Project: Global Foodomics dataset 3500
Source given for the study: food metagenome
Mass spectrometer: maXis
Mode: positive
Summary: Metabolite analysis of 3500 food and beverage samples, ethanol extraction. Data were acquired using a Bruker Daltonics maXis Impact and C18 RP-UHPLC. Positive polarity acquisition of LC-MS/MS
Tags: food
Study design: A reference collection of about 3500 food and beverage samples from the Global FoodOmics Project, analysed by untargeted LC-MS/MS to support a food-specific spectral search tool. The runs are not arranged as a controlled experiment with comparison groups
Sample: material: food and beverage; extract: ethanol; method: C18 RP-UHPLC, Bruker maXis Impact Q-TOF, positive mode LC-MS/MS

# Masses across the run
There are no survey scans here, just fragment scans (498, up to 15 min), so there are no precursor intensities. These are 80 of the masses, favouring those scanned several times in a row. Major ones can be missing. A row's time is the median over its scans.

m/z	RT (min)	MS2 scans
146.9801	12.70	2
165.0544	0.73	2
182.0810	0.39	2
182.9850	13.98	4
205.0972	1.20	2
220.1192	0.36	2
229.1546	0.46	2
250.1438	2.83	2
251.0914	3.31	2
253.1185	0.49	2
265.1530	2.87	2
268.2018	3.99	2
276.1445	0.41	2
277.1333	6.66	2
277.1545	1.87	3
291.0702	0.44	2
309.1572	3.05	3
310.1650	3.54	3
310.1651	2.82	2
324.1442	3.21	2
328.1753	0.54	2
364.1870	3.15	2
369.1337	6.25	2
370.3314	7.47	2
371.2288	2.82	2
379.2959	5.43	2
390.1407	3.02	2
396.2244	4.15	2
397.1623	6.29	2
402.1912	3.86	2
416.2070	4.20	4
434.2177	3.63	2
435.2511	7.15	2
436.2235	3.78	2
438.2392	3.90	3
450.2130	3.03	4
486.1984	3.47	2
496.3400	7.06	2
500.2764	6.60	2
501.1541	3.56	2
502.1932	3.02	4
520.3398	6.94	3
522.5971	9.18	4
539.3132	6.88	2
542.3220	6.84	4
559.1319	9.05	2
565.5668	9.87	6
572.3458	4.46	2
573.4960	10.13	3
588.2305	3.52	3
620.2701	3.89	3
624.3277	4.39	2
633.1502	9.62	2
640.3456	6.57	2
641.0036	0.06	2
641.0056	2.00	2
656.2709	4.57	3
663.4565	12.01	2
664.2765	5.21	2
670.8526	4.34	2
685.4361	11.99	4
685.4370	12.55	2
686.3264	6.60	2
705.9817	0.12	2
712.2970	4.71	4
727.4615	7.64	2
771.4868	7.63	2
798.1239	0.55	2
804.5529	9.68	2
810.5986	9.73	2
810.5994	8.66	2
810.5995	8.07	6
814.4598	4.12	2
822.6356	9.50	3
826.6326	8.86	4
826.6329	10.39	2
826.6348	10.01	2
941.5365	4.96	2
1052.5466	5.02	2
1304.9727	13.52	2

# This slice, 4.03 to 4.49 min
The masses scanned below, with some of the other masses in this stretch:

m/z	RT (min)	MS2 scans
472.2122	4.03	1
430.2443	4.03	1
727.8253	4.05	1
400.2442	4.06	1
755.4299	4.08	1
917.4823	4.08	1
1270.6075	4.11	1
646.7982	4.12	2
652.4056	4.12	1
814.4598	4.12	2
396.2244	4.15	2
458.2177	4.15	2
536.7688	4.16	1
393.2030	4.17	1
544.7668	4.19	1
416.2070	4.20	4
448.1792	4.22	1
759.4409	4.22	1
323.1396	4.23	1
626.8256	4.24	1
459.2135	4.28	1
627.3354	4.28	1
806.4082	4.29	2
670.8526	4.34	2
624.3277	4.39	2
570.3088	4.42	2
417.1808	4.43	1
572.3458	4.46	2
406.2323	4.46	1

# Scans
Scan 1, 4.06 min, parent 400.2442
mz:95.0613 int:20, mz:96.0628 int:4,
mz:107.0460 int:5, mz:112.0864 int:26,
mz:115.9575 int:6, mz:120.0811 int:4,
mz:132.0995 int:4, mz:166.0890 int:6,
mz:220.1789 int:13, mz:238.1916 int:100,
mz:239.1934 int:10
Assigned product ions: 238.1916 C13H24N3O+, 112.0864 C5H10N3+, 107.0460 C2H7N2O3+, 95.0613 C5H7N2+. Ion C19H34N3O6+, likely [M+H]+ of C19H33N3O6; structure open. (p = 0.93).
Chance of each structure for C19H33N3O6 [M+H]+: CCCCCCCC(=O)NCCc1cncn1C1OC(CO)C(O)C(O)C1O (in silico) 0.18; not listed 0.82

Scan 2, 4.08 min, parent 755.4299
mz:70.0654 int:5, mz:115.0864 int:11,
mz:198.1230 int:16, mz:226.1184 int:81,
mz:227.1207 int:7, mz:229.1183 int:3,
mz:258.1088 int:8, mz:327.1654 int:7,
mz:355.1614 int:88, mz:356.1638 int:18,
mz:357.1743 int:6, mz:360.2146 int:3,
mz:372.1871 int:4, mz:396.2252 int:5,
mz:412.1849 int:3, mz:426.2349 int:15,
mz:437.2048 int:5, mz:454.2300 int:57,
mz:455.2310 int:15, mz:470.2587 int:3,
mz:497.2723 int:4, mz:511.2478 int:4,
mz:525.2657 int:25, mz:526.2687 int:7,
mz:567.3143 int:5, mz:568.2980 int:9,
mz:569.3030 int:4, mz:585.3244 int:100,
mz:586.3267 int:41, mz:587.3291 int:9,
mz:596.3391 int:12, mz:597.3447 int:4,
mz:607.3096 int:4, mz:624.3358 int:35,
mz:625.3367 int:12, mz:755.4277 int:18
Fragments: 585.3244 C26H45N6O9+, 525.2657 C23H37N6O8+, 454.2300 C20H32N5O7+, 426.2349 C19H32N5O6+, 226.1184 C10H16N3O3+, 198.1230 C9H16N3O2+. Ion C34H59N8O11+, likely [M+H]+ of C34H58N8O11; structure open. (p = 0.91)

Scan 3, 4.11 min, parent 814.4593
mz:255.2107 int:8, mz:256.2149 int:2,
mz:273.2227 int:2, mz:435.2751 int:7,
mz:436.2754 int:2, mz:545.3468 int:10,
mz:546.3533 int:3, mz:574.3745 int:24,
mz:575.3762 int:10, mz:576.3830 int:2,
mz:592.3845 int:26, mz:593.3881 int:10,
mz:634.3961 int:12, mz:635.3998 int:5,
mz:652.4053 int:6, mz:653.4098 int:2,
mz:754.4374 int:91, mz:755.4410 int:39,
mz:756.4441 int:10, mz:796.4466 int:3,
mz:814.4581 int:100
Precursor loses C2H4O2 to 754.4374, C6H12O6 to 634.3961.

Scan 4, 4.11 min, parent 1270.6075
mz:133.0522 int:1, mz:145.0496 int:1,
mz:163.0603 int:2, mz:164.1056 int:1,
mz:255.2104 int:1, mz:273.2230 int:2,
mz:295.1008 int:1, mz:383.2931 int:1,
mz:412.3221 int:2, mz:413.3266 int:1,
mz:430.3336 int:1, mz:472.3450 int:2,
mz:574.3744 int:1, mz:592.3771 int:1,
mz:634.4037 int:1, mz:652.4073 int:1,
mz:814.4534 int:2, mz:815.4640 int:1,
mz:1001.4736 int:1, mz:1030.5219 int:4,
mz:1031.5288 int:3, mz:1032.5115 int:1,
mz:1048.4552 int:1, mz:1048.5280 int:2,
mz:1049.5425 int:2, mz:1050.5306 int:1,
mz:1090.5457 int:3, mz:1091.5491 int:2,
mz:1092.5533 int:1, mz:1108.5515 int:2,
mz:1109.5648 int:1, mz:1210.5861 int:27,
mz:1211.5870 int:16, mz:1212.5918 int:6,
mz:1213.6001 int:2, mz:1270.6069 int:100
Fragments: 1210.5861 C56H92NO27+, 1030.5219 C50H80NO21+. Ion C58H96NO29+, likely [M+H]+ of C58H95NO29; structure open. (p = 0.89).
Chance of each structure for C58H95NO29 [M+H]+: Esculeoside A, CC(=O)OC1CC(COC2OC(CO)C(O)C(O)C2O)CNC12OC1CC3C4CCC5CC(OC6OC(CO)C(OC7OC(CO)C(O)C(OC8OCC(O)C(O)C8O)C7OC7OC(CO)C(O)C(O)C7O)C(O)C6O)CCC5(C)C4CCC3(C)C1C2C 0.47; CC(=O)OC1C(OC2OC(CO)C(O)C(O)C2O)C(C)CNC12OC1CC3C4CCC5CC(OC6OC(CO)C(OC7OC(CO)C(O)C(OC8OCC(O)C(O)C8O)C7OC7OC(CO)C(O)C(O)C7O)C(O)C6O)CCC5(C)C4CCC3(C)C1C2C 0.09; CC(=O)OC1CC(COC2OC(CO)C(O)C(O)C2O)CNC12OC1CC3C4CCC5CC(OC6OC(CO)C(OC7OC(CO)C(OC8OCC(O)C(O)C8O)C(O)C7OC7OC(CO)C(O)C(O)C7O)C(O)C6O)CCC5(C)C4CCC3(C)C1C2C 0.09; CC(=O)OC1CC(COC2OC(CO)C(O)C(O)C2O)CNC12OC1CC3C4CCC5CC(OC6OC(CO)C(OC7OC(CO)C(O)C(O)C7OC7OC(CO)C(O)C(OC8OCC(O)C(O)C8O)C7O)C(O)C6O)CCC5(C)C4CCC3(C)C1C2C 0.06; not listed 0.29

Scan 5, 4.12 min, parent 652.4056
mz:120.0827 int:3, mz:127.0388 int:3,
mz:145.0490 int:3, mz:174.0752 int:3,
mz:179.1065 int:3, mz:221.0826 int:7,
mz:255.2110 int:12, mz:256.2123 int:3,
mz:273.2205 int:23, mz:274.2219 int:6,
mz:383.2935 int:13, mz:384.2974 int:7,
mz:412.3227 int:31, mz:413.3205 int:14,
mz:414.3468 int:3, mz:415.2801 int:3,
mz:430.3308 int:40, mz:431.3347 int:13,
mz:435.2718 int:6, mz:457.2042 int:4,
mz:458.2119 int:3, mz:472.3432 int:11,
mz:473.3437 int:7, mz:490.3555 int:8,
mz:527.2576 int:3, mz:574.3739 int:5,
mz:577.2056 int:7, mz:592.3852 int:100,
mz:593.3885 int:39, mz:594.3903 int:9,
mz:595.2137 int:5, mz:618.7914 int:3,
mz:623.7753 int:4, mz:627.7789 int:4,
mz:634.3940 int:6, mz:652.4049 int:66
Peaks explained: 592.3852 C33H54NO8+, 430.3308 C27H44NO3+, 383.2935 C26H39O2+, 273.2205 C19H29O+. Ion C35H58NO10+, likely [M+H]+ of C35H57NO10; structure open. (p = 0.93).
Chance of each structure for C35H57NO10 [M+H]+: CC(=O)OC1CC(CO)CNC12OC1CC3C4CCC5CC(OC6OC(CO)C(O)C(O)C6O)CCC5(C)C4CCC3(C)C1C2C (in silico) 0.15; not listed 0.85

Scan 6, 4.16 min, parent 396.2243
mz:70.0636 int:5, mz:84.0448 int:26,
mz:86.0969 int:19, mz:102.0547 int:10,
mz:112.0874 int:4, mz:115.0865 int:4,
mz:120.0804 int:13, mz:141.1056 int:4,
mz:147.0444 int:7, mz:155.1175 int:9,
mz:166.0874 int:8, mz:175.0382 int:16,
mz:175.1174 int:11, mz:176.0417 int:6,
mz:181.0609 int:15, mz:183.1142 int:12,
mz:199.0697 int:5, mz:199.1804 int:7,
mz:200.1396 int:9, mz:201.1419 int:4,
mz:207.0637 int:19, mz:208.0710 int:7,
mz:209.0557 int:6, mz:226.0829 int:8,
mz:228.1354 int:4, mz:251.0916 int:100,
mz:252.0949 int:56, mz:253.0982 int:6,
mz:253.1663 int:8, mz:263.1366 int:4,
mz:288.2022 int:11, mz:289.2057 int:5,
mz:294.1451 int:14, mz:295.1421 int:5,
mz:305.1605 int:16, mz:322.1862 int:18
Precursor loses C3H9NO2 to 305.1605. By mass alone: 155.1175 C8H15N2O+, 120.0804 C8H10N+, 102.0547 C4H8NO2+, 86.0969 C5H12N+, 84.0448 C4H6NO+.

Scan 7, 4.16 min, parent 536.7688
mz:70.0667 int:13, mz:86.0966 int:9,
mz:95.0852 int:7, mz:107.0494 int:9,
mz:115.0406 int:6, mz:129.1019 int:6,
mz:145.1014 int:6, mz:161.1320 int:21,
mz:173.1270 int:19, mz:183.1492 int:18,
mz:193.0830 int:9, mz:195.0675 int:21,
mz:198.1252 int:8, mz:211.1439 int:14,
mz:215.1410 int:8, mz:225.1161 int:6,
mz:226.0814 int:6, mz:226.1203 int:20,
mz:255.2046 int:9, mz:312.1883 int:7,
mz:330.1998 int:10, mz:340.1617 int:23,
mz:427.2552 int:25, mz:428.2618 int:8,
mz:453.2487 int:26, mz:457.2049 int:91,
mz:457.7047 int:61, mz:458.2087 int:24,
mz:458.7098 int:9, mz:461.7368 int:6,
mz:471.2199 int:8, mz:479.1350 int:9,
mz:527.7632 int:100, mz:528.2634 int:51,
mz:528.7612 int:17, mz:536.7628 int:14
By mass alone: 161.1320 C12H17+, 129.1019 C6H13N2O+, 107.0494 C7H7O+, 95.0852 C7H11+, 86.0966 C5H12N+.

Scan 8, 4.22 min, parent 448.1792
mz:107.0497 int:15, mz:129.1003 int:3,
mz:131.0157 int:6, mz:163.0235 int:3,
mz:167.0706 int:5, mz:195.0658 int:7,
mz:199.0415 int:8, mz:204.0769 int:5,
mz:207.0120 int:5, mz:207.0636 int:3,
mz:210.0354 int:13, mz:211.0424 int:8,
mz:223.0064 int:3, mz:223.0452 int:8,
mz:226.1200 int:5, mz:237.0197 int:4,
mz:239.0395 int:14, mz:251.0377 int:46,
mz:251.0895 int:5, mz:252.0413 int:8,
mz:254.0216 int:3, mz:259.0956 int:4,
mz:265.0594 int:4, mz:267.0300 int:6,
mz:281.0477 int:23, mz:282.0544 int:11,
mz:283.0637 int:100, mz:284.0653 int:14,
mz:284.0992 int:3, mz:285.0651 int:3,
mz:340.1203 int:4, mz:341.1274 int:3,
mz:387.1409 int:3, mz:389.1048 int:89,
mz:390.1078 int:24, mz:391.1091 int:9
Best ion formula, uncertain: C23H30NO6S+. (p = 0.66).
Chance of each structure for C23H30NO6S [M]+: COc1cc(C=C(SCc2ccc(O)cc2)C(=O)OCC[N+](C)(C)C)cc(OC)c1O (in silico) 0.15; not listed 0.85

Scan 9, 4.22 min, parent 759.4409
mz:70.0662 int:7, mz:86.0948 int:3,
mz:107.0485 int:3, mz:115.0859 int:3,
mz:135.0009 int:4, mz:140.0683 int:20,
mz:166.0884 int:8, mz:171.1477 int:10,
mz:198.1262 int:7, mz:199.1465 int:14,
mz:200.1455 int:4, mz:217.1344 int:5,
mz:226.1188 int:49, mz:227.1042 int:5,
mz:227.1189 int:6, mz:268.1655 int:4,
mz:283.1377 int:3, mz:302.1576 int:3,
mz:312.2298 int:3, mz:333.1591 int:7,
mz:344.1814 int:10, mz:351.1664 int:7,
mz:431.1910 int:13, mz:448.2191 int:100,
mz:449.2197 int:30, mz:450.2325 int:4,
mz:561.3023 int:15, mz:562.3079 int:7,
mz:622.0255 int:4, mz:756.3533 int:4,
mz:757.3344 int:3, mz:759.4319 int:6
Peaks explained: 561.3023 C27H41N6O7+, 448.2191 C21H30N5O6+, 344.1814 C15H26N3O6+, 226.1188 C10H16N3O3+. Ion C37H59N8O9+, likely [M+H]+ of C37H58N8O9; structure open. (p = 0.90)

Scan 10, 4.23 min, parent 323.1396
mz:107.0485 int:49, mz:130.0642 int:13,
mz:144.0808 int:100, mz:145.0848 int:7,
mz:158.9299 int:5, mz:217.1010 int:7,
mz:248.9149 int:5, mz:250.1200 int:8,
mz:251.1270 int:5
Fragments: 217.1010 C17H13+, 144.0808 C10H10N+, 130.0642 C9H8N+, 107.0485 C7H7O+. Ion C19H19N2O3+, likely [M+H]+ of C19H18N2O3; structure open. (p = 0.82).
Chance of each structure for C19H18N2O3 [M+H]+: O=C(O)C1Cc2c([nH]c3ccccc23)CN1Cc1ccc(O)cc1 0.18; O=C(OCc1ccc(O)cc1)C1NCCc2c1[nH]c1ccccc21 0.06; not listed 0.76

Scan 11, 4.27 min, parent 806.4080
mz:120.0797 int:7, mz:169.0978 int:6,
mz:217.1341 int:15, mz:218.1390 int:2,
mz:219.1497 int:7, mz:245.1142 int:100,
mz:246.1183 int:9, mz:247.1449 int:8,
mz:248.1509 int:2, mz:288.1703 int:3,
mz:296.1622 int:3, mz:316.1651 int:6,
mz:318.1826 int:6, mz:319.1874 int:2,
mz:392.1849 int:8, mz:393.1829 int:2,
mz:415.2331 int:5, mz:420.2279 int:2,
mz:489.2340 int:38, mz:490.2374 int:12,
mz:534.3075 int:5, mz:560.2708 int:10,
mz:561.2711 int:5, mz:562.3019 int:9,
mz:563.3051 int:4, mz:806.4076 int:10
[M+H]+ of C41H55N7O10; a weak lead is CC(NC(=O)C(NC(=O)C(N)Cc1ccccc1)C(C)C)C(=O)N1CCCC1C(=O)NC(Cc1ccccc1)C(=O)N1CCCC1C(=O)NC(CCC(=O)O)C(=O)O or something close to it. (p = 0.60) Likely class: Carboxylic acids and derivatives.

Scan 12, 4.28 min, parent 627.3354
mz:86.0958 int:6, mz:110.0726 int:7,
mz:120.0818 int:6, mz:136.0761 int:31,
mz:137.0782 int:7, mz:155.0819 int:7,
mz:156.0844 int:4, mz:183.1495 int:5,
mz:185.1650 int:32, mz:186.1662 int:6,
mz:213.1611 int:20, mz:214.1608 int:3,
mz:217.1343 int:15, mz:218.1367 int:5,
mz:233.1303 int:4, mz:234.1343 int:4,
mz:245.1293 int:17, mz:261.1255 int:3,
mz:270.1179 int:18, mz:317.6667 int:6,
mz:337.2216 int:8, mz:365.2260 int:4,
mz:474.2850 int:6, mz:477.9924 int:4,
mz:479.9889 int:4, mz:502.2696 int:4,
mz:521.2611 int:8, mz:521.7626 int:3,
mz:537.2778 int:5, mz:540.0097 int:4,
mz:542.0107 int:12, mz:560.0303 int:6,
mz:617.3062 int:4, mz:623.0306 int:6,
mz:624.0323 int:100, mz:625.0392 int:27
By mass alone: 155.0819 C7H11N2O2+, 136.0761 C8H10NO+, 86.0958 C5H12N+.

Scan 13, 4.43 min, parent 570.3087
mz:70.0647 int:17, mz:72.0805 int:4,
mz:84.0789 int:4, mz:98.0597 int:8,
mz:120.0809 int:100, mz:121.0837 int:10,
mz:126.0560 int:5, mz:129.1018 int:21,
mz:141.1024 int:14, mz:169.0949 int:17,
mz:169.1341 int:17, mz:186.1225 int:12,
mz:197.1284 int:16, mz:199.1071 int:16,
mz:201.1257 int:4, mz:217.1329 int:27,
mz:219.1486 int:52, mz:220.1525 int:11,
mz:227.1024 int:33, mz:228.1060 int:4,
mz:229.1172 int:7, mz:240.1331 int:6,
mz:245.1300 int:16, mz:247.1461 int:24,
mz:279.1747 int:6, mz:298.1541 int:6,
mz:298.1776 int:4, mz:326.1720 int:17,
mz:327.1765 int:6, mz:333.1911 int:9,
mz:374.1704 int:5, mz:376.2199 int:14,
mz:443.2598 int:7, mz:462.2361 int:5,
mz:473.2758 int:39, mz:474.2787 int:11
By mass alone: 141.1024 C7H13N2O+, 129.1018 C6H13N2O+, 120.0809 C8H10N+, 98.0597 C5H8NO+, 70.0647 C4H8N+.

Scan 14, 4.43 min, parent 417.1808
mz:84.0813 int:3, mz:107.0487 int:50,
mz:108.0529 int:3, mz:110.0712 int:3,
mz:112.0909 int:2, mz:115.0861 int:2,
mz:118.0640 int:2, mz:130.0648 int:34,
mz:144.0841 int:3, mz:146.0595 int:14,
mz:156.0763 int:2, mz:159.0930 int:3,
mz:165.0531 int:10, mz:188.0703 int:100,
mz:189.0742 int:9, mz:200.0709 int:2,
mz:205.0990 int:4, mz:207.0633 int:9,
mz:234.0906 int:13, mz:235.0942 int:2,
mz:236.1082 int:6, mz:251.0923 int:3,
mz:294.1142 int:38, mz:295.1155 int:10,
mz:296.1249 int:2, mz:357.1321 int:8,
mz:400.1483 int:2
Ion C25H25N2O4+, likely [M+H]+ of C25H24N2O4; structure open. (p = 0.98)

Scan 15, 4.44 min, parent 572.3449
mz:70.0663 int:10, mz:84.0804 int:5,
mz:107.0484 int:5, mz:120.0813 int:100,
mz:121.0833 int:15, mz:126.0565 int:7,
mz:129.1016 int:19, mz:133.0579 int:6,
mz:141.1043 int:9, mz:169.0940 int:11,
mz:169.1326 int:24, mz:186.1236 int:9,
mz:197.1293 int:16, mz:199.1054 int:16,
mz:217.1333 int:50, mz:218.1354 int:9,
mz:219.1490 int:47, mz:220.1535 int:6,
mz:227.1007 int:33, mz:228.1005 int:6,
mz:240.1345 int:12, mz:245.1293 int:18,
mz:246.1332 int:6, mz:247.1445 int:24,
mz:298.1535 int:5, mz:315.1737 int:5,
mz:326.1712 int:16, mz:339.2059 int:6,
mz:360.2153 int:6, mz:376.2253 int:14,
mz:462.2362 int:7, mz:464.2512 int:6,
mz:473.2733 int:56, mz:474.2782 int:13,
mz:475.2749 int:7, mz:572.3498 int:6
Peaks explained: 219.1490 C13H19N2O+, 217.1333 C13H17N2O+, 120.0813 C8H10N+. [M+H]+ of C30H45N5O6; a weak lead is CC(C)CC(NC(=O)C(Cc1ccccc1)NC(=O)C1CCCN1C(=O)C1CCCN1C(=O)C(N)C(C)C)C(=O)O or something close to it. (p = 0.52).
Chance of each structure for C30H45N5O6 [M+H]+: CC(C)CC(NC(=O)C(Cc1ccccc1)NC(=O)C1CCCN1C(=O)C1CCCN1C(=O)C(N)C(C)C)C(=O)O 0.26; CCC(C)C(NC(=O)C(Cc1ccccc1)NC(=O)C1CCCN1C(=O)C1CCCN1C(=O)C(N)C(C)C)C(=O)O (in silico) 0.08; not listed 0.66

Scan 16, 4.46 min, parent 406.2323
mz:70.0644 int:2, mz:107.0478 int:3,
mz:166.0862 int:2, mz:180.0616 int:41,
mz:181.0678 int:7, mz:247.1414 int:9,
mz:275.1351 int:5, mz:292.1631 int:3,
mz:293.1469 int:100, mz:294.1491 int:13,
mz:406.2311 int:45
Assigned product ions: 293.1469 C13H22N2NaO4+, 180.0616 C4H10N3O5+. Ion C19H33N3NaO5+, likely [M+Na]+ of C19H33N3O5; structure open. (p = 0.97)

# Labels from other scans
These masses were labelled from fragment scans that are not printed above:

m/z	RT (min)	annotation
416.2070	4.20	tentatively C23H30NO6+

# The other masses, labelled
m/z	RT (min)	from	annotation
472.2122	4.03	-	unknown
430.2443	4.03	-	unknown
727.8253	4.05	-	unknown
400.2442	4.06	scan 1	probably C19H33N3O6 [M+H]+
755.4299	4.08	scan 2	probably C34H58N8O11 [M+H]+
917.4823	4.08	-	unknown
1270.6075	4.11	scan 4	probably C58H95NO29 [M+H]+
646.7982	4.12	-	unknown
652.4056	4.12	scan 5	probably C35H57NO10 [M+H]+
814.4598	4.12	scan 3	unknown
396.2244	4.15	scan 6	unknown
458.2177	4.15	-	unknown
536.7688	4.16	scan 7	unknown
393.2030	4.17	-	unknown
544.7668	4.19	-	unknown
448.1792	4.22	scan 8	tentatively C23H30NO6S+
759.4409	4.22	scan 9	probably C37H58N8O9 [M+H]+
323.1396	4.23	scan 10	probably C19H18N2O3 [M+H]+
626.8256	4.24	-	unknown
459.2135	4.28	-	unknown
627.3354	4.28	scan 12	unknown
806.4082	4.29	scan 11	tentatively CC(NC(=O)C(NC(=O)C(N)Cc1ccccc1)C(C)C)C(=O)N1CCCC1C(=O)NC(Cc1ccccc1)C(=O)N1CCCC1C(=O)NC(CCC(=O)O)C(=O)O or an isomer, C41H55N7O10 [M+H]+
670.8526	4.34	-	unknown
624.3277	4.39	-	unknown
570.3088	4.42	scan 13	unknown
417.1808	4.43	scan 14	probably C25H24N2O4 [M+H]+
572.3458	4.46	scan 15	tentatively CC(C)CC(NC(=O)C(Cc1ccccc1)NC(=O)C1CCCN1C(=O)C1CCCN1C(=O)C(N)C(C)C)C(=O)O or an isomer, C30H45N5O6 [M+H]+
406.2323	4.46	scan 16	probably C19H33N3O5 [M+Na]+